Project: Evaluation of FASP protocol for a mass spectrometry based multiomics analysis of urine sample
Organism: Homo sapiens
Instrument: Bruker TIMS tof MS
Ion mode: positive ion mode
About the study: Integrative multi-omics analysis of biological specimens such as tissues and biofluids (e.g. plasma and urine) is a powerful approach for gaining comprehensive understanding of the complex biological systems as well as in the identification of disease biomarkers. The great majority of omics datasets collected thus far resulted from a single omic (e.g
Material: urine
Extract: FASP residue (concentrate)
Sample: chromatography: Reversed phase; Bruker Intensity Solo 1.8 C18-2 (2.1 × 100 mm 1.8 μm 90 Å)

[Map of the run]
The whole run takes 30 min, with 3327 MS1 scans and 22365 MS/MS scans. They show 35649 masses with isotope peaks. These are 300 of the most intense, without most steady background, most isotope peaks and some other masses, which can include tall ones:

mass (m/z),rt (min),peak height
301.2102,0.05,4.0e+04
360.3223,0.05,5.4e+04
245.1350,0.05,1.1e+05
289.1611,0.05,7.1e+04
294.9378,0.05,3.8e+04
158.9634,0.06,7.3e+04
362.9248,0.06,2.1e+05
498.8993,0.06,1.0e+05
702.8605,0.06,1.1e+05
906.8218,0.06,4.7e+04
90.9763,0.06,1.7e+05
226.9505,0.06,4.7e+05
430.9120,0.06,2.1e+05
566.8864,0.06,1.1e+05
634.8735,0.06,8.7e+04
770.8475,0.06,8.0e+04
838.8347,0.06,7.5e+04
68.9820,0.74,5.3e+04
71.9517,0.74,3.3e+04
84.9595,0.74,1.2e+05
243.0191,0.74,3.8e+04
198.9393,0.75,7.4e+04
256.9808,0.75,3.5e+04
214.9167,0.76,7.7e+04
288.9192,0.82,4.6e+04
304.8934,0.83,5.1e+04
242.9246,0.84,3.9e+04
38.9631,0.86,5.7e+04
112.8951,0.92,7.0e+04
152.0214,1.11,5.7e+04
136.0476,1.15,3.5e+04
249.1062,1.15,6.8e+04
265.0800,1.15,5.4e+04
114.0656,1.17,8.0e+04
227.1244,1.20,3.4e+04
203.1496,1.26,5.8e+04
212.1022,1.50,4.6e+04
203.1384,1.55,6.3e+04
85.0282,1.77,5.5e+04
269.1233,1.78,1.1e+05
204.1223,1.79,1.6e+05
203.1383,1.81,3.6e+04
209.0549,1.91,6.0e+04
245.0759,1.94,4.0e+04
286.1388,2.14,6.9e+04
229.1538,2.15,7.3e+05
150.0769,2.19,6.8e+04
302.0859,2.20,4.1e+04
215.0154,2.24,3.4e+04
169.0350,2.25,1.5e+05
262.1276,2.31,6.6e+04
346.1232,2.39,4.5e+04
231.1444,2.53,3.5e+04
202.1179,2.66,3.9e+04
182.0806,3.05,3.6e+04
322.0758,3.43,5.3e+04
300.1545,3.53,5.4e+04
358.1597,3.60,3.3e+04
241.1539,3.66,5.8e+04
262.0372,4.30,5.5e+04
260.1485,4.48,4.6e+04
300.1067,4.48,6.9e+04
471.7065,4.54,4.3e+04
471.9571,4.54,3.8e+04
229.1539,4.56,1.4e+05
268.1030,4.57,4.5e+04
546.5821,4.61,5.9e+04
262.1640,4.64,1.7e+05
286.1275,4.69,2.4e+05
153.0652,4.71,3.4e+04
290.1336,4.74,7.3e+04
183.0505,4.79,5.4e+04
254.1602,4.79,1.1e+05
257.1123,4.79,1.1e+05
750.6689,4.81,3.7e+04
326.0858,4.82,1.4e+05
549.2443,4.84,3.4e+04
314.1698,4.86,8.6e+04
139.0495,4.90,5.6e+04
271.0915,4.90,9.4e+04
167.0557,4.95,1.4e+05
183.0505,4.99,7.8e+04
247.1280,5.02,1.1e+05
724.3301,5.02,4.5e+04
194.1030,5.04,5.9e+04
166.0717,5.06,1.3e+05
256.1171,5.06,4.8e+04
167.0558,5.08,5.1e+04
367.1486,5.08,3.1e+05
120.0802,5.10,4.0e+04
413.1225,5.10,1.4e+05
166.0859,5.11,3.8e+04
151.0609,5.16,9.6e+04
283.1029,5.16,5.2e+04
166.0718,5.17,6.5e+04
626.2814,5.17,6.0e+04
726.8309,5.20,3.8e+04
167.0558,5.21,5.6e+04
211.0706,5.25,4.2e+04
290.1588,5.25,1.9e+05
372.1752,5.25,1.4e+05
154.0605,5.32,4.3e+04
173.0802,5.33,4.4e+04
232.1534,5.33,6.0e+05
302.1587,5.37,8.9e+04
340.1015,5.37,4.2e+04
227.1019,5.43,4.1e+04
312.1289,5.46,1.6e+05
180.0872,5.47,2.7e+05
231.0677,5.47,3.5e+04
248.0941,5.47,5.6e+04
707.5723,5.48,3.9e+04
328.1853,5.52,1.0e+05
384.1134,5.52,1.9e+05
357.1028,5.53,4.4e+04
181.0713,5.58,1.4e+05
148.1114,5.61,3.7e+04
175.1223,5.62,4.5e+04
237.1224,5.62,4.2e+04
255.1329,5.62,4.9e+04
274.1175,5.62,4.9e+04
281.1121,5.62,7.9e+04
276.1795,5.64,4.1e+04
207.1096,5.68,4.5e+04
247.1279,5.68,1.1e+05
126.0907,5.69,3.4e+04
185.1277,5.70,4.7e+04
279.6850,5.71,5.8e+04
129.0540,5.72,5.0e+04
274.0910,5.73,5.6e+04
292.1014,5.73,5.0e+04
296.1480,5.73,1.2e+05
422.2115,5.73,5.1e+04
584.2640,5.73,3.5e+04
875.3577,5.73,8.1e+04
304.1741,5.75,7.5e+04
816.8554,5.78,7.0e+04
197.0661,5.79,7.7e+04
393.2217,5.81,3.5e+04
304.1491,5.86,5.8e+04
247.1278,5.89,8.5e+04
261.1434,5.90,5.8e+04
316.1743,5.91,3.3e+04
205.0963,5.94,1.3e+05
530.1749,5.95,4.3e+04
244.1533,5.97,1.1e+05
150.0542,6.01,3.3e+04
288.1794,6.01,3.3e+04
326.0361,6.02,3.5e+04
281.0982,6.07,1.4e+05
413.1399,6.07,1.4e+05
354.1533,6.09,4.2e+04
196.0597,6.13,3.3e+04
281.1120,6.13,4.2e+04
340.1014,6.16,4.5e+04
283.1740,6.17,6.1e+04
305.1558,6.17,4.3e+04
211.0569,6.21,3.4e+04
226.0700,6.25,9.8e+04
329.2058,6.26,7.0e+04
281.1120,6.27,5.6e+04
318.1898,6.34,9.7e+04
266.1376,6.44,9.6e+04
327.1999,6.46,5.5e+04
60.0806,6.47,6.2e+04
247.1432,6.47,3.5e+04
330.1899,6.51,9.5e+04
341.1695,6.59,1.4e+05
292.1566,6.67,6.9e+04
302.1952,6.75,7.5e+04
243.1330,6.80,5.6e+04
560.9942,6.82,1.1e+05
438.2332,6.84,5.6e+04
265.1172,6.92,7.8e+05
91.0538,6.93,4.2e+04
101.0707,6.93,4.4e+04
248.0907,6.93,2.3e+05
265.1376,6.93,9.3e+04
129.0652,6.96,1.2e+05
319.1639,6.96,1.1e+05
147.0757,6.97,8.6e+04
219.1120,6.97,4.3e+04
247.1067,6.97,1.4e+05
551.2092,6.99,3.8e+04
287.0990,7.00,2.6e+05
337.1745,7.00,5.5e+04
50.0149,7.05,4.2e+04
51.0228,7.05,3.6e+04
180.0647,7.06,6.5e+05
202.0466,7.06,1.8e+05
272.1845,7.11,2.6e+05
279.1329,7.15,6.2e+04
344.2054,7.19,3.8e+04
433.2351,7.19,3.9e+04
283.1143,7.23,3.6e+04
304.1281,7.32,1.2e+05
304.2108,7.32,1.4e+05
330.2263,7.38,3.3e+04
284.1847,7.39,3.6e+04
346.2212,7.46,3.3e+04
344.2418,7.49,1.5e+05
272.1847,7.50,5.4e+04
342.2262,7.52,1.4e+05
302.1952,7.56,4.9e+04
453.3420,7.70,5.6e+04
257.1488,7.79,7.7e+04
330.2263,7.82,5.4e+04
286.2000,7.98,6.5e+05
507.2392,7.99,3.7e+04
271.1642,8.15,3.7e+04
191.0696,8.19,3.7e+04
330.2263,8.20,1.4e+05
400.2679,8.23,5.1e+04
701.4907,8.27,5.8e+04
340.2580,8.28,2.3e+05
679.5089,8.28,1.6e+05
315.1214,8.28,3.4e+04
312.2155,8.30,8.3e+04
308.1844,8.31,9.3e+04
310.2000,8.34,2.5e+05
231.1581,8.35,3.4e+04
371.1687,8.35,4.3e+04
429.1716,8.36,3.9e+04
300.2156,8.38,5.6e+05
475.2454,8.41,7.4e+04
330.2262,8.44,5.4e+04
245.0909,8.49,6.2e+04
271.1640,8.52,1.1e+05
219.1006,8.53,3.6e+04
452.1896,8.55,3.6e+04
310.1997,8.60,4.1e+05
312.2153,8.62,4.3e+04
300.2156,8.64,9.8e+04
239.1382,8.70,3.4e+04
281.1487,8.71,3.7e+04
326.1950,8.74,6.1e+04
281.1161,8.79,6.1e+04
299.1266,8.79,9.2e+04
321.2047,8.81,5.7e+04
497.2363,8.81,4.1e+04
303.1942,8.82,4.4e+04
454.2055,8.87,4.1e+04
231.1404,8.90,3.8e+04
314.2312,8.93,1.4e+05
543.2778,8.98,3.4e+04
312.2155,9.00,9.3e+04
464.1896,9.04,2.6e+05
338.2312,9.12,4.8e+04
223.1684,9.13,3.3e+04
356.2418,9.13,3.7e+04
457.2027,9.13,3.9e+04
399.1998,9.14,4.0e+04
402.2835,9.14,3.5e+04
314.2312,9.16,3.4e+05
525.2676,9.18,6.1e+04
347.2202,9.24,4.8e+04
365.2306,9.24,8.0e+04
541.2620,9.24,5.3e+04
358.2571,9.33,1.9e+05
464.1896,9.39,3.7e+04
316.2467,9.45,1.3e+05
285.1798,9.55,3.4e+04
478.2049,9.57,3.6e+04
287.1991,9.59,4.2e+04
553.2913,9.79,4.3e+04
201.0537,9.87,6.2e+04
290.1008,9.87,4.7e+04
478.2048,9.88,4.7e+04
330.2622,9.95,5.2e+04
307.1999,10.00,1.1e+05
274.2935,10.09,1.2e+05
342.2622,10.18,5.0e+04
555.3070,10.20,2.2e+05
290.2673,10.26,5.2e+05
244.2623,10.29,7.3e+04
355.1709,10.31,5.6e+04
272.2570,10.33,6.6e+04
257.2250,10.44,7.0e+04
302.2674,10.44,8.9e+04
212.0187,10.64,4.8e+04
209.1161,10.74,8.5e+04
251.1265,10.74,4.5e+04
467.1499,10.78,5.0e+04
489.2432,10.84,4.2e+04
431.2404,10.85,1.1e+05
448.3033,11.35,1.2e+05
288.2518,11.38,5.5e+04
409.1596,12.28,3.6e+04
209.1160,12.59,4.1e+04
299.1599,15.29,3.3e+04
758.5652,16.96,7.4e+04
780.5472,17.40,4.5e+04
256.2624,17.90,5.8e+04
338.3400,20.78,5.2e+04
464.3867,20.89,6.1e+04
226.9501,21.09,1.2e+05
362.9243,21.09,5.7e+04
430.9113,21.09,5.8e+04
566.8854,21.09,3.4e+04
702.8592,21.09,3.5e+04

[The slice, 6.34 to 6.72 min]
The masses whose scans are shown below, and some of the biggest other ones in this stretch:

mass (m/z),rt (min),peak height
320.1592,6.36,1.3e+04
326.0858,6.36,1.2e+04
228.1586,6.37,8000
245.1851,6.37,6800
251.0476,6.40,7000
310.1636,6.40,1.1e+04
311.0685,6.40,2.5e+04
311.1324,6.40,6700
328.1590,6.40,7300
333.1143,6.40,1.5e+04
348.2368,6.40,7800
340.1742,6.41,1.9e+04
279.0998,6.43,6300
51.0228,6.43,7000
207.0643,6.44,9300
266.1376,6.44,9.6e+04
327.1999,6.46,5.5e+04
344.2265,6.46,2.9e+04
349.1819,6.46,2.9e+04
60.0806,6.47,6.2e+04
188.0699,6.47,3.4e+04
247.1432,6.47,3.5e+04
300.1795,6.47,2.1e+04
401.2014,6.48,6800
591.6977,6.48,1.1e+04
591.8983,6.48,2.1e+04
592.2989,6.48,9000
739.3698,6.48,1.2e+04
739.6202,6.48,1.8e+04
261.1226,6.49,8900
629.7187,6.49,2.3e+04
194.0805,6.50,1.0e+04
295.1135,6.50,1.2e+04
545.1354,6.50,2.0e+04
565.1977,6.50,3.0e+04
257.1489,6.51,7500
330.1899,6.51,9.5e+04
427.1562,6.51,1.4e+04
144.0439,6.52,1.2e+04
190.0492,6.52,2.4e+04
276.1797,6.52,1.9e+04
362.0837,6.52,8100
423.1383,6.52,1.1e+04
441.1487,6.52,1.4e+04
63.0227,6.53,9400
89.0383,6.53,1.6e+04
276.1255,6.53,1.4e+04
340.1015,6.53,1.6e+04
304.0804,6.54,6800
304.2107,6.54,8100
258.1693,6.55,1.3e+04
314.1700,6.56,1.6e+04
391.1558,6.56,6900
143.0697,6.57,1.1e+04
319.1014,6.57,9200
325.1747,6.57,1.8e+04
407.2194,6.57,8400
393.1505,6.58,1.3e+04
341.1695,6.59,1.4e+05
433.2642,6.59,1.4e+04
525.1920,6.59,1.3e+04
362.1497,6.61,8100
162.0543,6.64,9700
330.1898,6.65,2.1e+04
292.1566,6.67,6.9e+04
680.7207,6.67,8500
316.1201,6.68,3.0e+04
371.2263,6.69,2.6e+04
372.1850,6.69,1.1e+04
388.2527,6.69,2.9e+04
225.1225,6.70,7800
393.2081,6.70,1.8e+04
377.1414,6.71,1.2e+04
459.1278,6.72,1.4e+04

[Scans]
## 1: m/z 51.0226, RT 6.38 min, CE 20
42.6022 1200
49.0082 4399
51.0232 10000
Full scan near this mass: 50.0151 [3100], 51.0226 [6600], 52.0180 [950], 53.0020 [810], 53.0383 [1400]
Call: Tentative composition C4H3+. May be an in-source fragment.

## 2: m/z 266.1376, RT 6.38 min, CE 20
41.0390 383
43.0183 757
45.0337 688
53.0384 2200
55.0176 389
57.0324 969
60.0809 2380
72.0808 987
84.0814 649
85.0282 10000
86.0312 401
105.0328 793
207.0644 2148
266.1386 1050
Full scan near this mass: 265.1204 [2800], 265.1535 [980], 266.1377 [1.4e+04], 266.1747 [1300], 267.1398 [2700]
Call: Composition C14H20NO4+; not identified further.

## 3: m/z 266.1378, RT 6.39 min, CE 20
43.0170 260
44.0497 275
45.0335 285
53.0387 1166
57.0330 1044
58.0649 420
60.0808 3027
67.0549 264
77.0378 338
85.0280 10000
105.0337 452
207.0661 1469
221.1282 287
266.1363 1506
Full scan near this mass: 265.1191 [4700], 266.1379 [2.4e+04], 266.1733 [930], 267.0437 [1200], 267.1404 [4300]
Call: Composition C14H20NO4+; not identified further.

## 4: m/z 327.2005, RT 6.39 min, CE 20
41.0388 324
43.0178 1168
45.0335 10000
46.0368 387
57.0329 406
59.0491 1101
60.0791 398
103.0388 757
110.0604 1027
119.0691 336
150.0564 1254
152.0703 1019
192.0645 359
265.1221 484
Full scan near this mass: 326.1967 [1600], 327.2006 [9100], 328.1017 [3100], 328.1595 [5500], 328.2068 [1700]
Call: C14H31O8+; most likely C14H30O8 as [M+H]+. No structure assigned. Class: Organooxygen compounds.

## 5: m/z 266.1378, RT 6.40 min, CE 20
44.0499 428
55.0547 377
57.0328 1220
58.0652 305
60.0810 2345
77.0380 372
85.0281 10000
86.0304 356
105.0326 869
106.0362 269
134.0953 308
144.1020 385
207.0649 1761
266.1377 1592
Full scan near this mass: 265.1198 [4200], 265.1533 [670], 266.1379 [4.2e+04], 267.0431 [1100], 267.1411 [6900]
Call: Composition C14H20NO4+; not identified further.

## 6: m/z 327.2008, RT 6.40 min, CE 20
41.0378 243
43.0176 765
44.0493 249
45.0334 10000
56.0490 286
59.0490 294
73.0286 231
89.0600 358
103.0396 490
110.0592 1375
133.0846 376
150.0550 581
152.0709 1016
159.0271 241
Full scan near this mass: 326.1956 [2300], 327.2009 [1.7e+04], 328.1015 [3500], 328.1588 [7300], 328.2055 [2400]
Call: C14H31O8+; most likely C14H30O8 as [M+H]+. No structure assigned. Class: Organooxygen compounds.

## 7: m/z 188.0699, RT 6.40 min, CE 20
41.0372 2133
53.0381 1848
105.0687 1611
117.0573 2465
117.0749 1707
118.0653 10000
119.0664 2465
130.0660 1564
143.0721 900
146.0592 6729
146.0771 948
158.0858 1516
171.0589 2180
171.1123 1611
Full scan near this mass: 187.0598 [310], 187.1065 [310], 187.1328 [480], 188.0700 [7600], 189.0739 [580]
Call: Composition C11H10NO2+; not identified further.

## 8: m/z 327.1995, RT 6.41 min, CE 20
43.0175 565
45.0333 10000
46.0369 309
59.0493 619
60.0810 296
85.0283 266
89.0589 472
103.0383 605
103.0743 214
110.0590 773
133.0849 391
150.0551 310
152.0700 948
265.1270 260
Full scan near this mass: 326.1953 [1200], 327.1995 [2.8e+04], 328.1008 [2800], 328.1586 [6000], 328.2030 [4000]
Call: C14H31O8+; most likely C14H30O8 as [M+H]+. No structure assigned. Class: Organooxygen compounds.

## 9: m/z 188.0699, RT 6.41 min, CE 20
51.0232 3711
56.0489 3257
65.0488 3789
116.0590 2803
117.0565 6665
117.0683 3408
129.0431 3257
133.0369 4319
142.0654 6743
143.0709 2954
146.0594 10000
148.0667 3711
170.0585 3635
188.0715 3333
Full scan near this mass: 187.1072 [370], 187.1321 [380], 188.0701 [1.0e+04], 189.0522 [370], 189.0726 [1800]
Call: Composition C11H10NO2+; not identified further.

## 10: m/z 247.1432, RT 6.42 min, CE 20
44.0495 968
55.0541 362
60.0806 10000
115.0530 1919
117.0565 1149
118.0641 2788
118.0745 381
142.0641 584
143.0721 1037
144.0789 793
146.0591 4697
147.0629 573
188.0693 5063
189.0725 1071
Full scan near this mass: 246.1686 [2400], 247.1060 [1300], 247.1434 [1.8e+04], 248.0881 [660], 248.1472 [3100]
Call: Hypaphorine, C14H18N2O2, [M+H]+, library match (level 2). SMILES [N+](C)(C)(C)C(Cc1c[nH]c2ccccc12)C(=O)[O-]. Belongs to Organic acids and derivatives > Carboxylic acids and derivatives.

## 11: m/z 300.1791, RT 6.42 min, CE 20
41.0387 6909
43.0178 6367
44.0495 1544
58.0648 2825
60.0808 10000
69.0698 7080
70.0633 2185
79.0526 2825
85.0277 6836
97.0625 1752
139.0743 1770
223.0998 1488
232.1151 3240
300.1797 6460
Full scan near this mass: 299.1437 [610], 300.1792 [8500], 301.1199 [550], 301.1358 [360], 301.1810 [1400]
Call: acylcarnitine; CAR 8:2;O; C15H25NO5; [M+H]+. The places of the oxygens and of any double bond are not determined.

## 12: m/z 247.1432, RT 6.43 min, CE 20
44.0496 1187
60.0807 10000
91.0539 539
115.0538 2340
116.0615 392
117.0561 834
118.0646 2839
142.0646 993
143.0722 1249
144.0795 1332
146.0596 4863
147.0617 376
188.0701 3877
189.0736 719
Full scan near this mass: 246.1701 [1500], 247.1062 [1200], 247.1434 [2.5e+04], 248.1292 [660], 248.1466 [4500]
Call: Hypaphorine, C14H18N2O2, [M+H]+, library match (level 2). SMILES C[N+](C)(C)C(Cc1c[nH]c2ccccc12)C(=O)[O-]. (Organic acids and derivatives / Carboxylic acids and derivatives)

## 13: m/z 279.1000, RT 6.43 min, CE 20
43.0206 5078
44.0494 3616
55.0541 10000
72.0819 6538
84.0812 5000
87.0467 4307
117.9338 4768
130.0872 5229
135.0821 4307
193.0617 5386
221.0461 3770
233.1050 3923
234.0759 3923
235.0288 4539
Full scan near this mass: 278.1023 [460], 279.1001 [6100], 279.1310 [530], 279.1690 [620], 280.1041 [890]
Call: By mass alone: 55.0541 C4H7+, 44.0494 C2H6N+.

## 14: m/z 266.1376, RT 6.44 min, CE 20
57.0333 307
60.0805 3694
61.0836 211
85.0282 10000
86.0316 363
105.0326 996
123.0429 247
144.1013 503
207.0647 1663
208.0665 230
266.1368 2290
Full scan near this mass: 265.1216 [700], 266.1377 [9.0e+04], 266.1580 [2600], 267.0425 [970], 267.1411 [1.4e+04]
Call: Composition C14H20NO4+; not identified further.

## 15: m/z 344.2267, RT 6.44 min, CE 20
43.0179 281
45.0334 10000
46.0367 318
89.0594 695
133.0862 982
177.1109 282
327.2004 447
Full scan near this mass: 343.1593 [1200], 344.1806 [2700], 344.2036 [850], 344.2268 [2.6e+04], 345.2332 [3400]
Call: Appears at about the same time as scan 4, and together they fit one molecule, C14H30O8, as [M+H]+ there and [M+NH4]+ here. Likely heptaethylene glycol, OCCOCCOCCOCCOCCOCCOCCO (C14H30O8, [M+NH4]+). Class: Organooxygen compounds.
Chance of each structure for C14H30O8 [M+NH4]+: heptaethylene glycol, OCCOCCOCCOCCOCCOCCOCCO: 87%; something else: 13%

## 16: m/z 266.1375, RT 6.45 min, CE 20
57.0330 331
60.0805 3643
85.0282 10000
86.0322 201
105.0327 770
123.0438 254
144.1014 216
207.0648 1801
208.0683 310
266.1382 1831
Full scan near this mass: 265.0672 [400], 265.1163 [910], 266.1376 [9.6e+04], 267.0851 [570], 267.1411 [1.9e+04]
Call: Composition C14H20NO4+; not identified further.

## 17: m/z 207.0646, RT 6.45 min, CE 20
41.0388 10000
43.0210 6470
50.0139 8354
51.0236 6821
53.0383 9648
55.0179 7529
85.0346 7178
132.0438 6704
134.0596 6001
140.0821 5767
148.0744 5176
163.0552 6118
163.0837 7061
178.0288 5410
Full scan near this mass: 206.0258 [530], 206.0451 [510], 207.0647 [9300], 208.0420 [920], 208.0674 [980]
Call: Comes out with scan 2, whose fragments include this mass, so it may be a piece formed before the scan. Going by this scan only: Tentative composition C11H11O4+. This scan alone may not settle the call. Much of the strong signal is not assigned to this ion.

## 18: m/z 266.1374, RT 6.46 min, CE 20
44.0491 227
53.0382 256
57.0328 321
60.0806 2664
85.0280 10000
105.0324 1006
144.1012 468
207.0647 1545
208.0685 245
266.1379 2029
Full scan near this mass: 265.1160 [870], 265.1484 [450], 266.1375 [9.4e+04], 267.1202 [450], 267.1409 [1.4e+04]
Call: Composition C14H20NO4+; not identified further.

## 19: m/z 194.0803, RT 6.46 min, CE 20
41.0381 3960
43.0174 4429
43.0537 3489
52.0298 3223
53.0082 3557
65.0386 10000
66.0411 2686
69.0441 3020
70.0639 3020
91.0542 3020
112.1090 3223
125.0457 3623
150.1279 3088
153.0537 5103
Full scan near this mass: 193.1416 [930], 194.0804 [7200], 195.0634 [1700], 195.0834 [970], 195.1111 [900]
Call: Composition C10H12NO3+; not identified further.
Chance of each structure: methyl 3-hydroxytyrosinate, COC(=O)C(N)Cc1ccc(O)c(O)c1 as [M+H-H2O]+: 11%; Phenylacetylglycine, O=C(O)CNC(=O)Cc1ccccc1 as [M+H]+: 5%; something else: 84%

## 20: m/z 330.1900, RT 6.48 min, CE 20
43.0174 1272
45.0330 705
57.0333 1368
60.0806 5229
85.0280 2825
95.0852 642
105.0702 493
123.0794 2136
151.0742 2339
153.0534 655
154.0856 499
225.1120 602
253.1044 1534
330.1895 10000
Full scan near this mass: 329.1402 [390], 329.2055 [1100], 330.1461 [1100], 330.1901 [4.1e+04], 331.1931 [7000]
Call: [M+H]+ of CAR 9:2;O2, C16H27NO6 (rule-based lipid annotation). Only the carbons, unsaturation and extra oxygens of the chain are known.

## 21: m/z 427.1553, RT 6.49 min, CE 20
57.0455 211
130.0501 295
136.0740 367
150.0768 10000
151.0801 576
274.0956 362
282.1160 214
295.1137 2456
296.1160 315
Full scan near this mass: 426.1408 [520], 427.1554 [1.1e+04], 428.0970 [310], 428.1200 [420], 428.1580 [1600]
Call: Tentatively CC(O)C(NC(=O)N(C)c1ncnc2c1ncn2C1OC(CO)C(O)C1O)C(=O)O (C16H22N6O8, [M+H]+).
Chance of each structure for C16H22N6O8 [M+H]+: CC(O)C(NC(=O)N(C)c1ncnc2c1ncn2C1OC(CO)C(O)C1O)C(=O)O: 60%; something else: 40%

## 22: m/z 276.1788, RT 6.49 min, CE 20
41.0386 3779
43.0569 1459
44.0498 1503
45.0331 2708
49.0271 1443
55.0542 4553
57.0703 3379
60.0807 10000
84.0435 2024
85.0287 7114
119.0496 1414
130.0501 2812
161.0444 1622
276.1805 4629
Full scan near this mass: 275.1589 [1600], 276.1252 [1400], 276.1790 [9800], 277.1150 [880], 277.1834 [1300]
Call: Level 3: CAR 6:0;O | C13H25NO5 | [M+H]+. Only the carbons, unsaturation and extra oxygens of the chain are known.

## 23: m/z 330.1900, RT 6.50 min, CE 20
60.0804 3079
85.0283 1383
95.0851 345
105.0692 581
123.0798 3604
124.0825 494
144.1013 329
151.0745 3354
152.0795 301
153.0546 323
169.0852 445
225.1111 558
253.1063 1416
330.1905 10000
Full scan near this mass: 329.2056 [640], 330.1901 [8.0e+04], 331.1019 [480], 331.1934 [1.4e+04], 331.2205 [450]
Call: C16H28NO6+; most likely C16H27NO6 as [M+H]+. No structure assigned. Class: Fatty Acyls.

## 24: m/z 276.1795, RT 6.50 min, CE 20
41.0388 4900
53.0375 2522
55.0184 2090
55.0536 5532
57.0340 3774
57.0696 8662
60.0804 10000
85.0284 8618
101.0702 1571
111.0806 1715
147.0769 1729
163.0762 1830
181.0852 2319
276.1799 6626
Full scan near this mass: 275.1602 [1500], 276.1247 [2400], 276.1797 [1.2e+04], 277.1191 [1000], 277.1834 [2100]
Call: CAR 6:0;O, C13H25NO5, [M+H]+; acylcarnitine by its class-specific fragments.

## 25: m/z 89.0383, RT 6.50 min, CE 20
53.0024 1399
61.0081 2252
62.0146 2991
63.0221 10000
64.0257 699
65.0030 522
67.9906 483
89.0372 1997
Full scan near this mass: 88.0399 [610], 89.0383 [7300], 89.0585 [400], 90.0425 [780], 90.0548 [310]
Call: Composition C7H5+; not identified further. May be an in-source fragment.

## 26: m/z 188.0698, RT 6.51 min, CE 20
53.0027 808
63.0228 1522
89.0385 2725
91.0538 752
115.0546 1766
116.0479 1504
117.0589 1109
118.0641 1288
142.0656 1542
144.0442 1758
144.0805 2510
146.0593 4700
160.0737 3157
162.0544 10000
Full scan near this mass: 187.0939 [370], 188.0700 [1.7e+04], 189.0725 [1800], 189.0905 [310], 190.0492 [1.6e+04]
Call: Elutes with scan 10, whose fragments include this mass, so it may be a piece formed before the scan. Without that clue: Composition C11H10NO2+; not identified further.

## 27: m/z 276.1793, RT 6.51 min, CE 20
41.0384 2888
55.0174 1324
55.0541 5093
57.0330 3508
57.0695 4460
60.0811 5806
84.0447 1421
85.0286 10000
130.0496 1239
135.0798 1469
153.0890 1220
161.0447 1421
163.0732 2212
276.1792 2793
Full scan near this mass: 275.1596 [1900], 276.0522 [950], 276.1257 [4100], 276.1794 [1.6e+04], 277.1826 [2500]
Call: [M+H]+ of CAR 6:0;O, C13H25NO5 (rule-based lipid annotation). The places of the oxygens and of any double bond are not determined.

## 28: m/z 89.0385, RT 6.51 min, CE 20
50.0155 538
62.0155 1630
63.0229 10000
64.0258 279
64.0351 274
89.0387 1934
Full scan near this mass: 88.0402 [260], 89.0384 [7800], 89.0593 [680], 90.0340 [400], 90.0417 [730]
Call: Tentative composition C7H5+.

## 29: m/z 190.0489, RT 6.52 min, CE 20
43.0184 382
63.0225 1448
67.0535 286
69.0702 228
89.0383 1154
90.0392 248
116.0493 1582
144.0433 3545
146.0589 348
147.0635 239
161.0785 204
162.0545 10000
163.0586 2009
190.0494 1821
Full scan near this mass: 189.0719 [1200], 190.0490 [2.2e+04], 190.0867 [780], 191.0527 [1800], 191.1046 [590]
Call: Likely Kynurenic acid, O=C(O)c1cc(=O)c2ccccc2[nH]1 (C10H7NO3, [M+H]+). Class: Quinolines and derivatives.
Chance of each structure for C10H7NO3 [M+H]+: Kynurenic acid, O=C(O)c1cc(=O)c2ccccc2[nH]1: 76%; 8-hydroxy-2-quinolinecarboxylic acid, O=C(O)c1ccc2cccc(O)c2n1: 5%; something else: 19%

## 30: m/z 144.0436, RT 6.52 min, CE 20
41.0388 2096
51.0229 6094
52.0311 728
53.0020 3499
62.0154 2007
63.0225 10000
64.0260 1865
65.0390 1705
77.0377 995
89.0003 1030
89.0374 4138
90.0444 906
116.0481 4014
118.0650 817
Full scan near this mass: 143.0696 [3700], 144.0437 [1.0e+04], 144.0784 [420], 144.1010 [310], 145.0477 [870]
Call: Elutes with scan 29, whose fragments include this mass, so it may be a piece broken off in the ion source. Without that clue: Composition C9H6NO+; not identified further.

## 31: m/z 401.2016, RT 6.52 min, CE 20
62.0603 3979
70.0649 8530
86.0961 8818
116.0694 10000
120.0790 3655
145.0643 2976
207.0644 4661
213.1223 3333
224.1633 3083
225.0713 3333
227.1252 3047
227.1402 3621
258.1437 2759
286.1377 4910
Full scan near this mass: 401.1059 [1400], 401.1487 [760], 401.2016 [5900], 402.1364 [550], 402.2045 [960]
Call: Tentative composition C17H29N4O7+. This spectrum alone may not be enough to confirm it.

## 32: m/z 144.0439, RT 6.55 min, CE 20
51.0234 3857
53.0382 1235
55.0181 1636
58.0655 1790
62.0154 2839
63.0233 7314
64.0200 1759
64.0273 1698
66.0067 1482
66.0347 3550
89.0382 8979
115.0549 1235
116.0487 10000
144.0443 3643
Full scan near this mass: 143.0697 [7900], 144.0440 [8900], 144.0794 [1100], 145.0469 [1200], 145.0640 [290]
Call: Comes out with scan 29, whose fragments include this mass, so it may be a piece broken off in the ion source. Without that clue: Composition C9H6NO+; not identified further. May be an in-source fragment.

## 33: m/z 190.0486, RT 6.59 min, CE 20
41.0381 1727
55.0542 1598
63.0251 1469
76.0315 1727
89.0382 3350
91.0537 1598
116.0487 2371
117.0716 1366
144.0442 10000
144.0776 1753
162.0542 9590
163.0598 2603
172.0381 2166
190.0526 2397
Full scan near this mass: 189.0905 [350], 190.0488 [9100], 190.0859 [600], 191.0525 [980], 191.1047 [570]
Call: Level 3: C10H7NO3 | [M+H]+ | Kynurenic acid or isomer | O=C(O)c1cc(O)c2ccccc2n1. Compound class: Organoheterocyclic compounds > Quinolines and derivatives.

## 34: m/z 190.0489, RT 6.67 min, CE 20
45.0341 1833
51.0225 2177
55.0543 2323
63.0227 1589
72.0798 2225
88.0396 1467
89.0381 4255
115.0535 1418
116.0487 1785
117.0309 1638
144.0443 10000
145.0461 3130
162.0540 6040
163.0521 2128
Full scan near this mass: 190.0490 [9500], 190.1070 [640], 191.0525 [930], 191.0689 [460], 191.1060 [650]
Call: Composition C10H8NO3+; not identified further.

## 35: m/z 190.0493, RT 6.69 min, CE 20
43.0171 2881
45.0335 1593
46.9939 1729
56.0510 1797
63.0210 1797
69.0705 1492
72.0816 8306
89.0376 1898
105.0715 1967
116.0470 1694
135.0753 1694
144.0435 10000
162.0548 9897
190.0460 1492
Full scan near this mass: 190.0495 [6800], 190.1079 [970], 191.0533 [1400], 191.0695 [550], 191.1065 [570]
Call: C10H8NO3+; most likely C10H7NO3 as [M+H]+. No structure assigned.

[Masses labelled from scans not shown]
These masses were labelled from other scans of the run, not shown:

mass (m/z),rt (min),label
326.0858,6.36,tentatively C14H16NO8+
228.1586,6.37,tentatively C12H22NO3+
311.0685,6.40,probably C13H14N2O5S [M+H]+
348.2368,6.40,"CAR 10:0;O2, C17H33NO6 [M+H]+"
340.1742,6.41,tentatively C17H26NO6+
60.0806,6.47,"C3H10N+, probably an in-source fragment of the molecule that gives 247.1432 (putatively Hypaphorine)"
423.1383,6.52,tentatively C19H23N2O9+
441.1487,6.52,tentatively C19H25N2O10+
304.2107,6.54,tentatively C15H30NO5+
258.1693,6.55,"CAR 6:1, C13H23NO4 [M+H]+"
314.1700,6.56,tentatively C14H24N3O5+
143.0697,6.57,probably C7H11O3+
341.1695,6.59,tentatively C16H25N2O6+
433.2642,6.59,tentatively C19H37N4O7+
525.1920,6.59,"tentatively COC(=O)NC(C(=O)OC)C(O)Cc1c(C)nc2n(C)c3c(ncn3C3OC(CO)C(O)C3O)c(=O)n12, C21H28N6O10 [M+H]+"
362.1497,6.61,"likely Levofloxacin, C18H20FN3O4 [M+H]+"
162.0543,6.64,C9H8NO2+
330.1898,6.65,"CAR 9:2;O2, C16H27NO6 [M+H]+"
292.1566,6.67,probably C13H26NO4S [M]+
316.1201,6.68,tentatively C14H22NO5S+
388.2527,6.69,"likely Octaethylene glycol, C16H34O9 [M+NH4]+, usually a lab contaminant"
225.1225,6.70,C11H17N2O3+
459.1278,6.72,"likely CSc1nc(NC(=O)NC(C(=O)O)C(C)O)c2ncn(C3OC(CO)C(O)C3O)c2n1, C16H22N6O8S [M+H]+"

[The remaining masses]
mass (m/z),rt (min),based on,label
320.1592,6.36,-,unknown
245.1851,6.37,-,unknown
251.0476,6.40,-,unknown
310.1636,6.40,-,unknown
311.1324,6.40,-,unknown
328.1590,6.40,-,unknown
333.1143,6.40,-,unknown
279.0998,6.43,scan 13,unknown
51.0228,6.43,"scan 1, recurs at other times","tentatively C4H3+ (perhaps background, or a peak's tail)"
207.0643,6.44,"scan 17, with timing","C11H11O4+, probably an in-source fragment of the molecule that gives 266.1376 (C14H20NO4+)"
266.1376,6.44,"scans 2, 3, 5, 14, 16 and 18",C14H20NO4+
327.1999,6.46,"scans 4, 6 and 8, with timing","probably [M+H]+ of the molecule that gives 344.2265 (likely heptaethylene glycol), usually a lab contaminant"
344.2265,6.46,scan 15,"likely heptaethylene glycol, C14H30O8 [M+NH4]+, usually a lab contaminant"
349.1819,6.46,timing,"probably [M+Na]+ of the molecule that gives 344.2265 (likely heptaethylene glycol), usually a lab contaminant"
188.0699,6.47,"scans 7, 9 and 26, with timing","C11H10NO2+, probably an in-source fragment of the molecule that gives 247.1432 (putatively Hypaphorine)"
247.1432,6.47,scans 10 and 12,"putatively Hypaphorine, C14H18N2O2 [M+H]+"
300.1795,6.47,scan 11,"CAR 8:2;O, C15H25NO5 [M+H]+"
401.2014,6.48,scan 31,tentatively C17H29N4O7+
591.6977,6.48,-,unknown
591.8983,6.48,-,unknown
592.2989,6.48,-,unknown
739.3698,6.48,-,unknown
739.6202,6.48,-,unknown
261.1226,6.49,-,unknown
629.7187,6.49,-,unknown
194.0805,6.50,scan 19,C10H12NO3+
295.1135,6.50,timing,probably an in-source fragment of the molecule that gives 427.1562 (C16H22N6O8)
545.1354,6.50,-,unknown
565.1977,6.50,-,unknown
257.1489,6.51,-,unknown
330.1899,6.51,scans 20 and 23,"CAR 9:2;O2, C16H27NO6 [M+H]+"
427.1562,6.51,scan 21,"tentatively CC(O)C(NC(=O)N(C)c1ncnc2c1ncn2C1OC(CO)C(O)C1O)C(=O)O, C16H22N6O8 [M+H]+"
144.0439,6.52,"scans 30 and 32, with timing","C9H6NO+, probably an in-source fragment of the molecule that gives 190.0492 (likely Kynurenic acid)"
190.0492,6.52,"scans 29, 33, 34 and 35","likely Kynurenic acid, C10H7NO3 [M+H]+"
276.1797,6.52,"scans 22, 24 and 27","CAR 6:0;O, C13H25NO5 [M+H]+"
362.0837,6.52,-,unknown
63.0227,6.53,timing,probably an in-source fragment of the molecule that gives 190.0492 (likely Kynurenic acid)
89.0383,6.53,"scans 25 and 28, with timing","C7H5+, probably an in-source fragment of the molecule that gives 190.0492 (likely Kynurenic acid)"
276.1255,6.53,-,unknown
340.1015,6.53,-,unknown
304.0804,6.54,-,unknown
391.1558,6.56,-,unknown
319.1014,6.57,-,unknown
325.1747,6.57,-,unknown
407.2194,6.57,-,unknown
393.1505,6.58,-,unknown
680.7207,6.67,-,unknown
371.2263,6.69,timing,"probably [M+H]+ of the molecule that gives 388.2527 (likely Octaethylene glycol), usually a lab contaminant"
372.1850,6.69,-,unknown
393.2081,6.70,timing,"probably [M+Na]+ of the molecule that gives 388.2527 (likely Octaethylene glycol), usually a lab contaminant"
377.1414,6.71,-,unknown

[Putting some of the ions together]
- At 6.46 min, 3 masses probably come from one molecule, likely heptaethylene glycol (C14H30O8), usually a lab contaminant: 344.2265 [M+NH4]+, 327.1999 [M+H]+ and 349.1819 [M+Na]+.
- At 6.47 min, 3 masses probably come from one molecule, putatively Hypaphorine (C14H18N2O2): 247.1432 [M+H]+, 60.0806 fragment and 188.0699 fragment.
- At 6.51 min, 2 masses probably come from one molecule, tentatively CC(O)C(NC(=O)N(C)c1ncnc2c1ncn2C1OC(CO)C(O)C1O)C(=O)O (C16H22N6O8): 427.1562 [M+H]+ and 295.1135 fragment.
- At 6.52 min, 4 masses probably come from one molecule, likely Kynurenic acid (C10H7NO3): 190.0492 [M+H]+, 63.0227 fragment, 89.0383 fragment and 144.0439 fragment.
- At 6.69 min, 3 masses probably come from one molecule, likely Octaethylene glycol (C16H34O9), usually a lab contaminant: 388.2527 [M+NH4]+, 371.2263 [M+H]+ and 393.2081 [M+Na]+.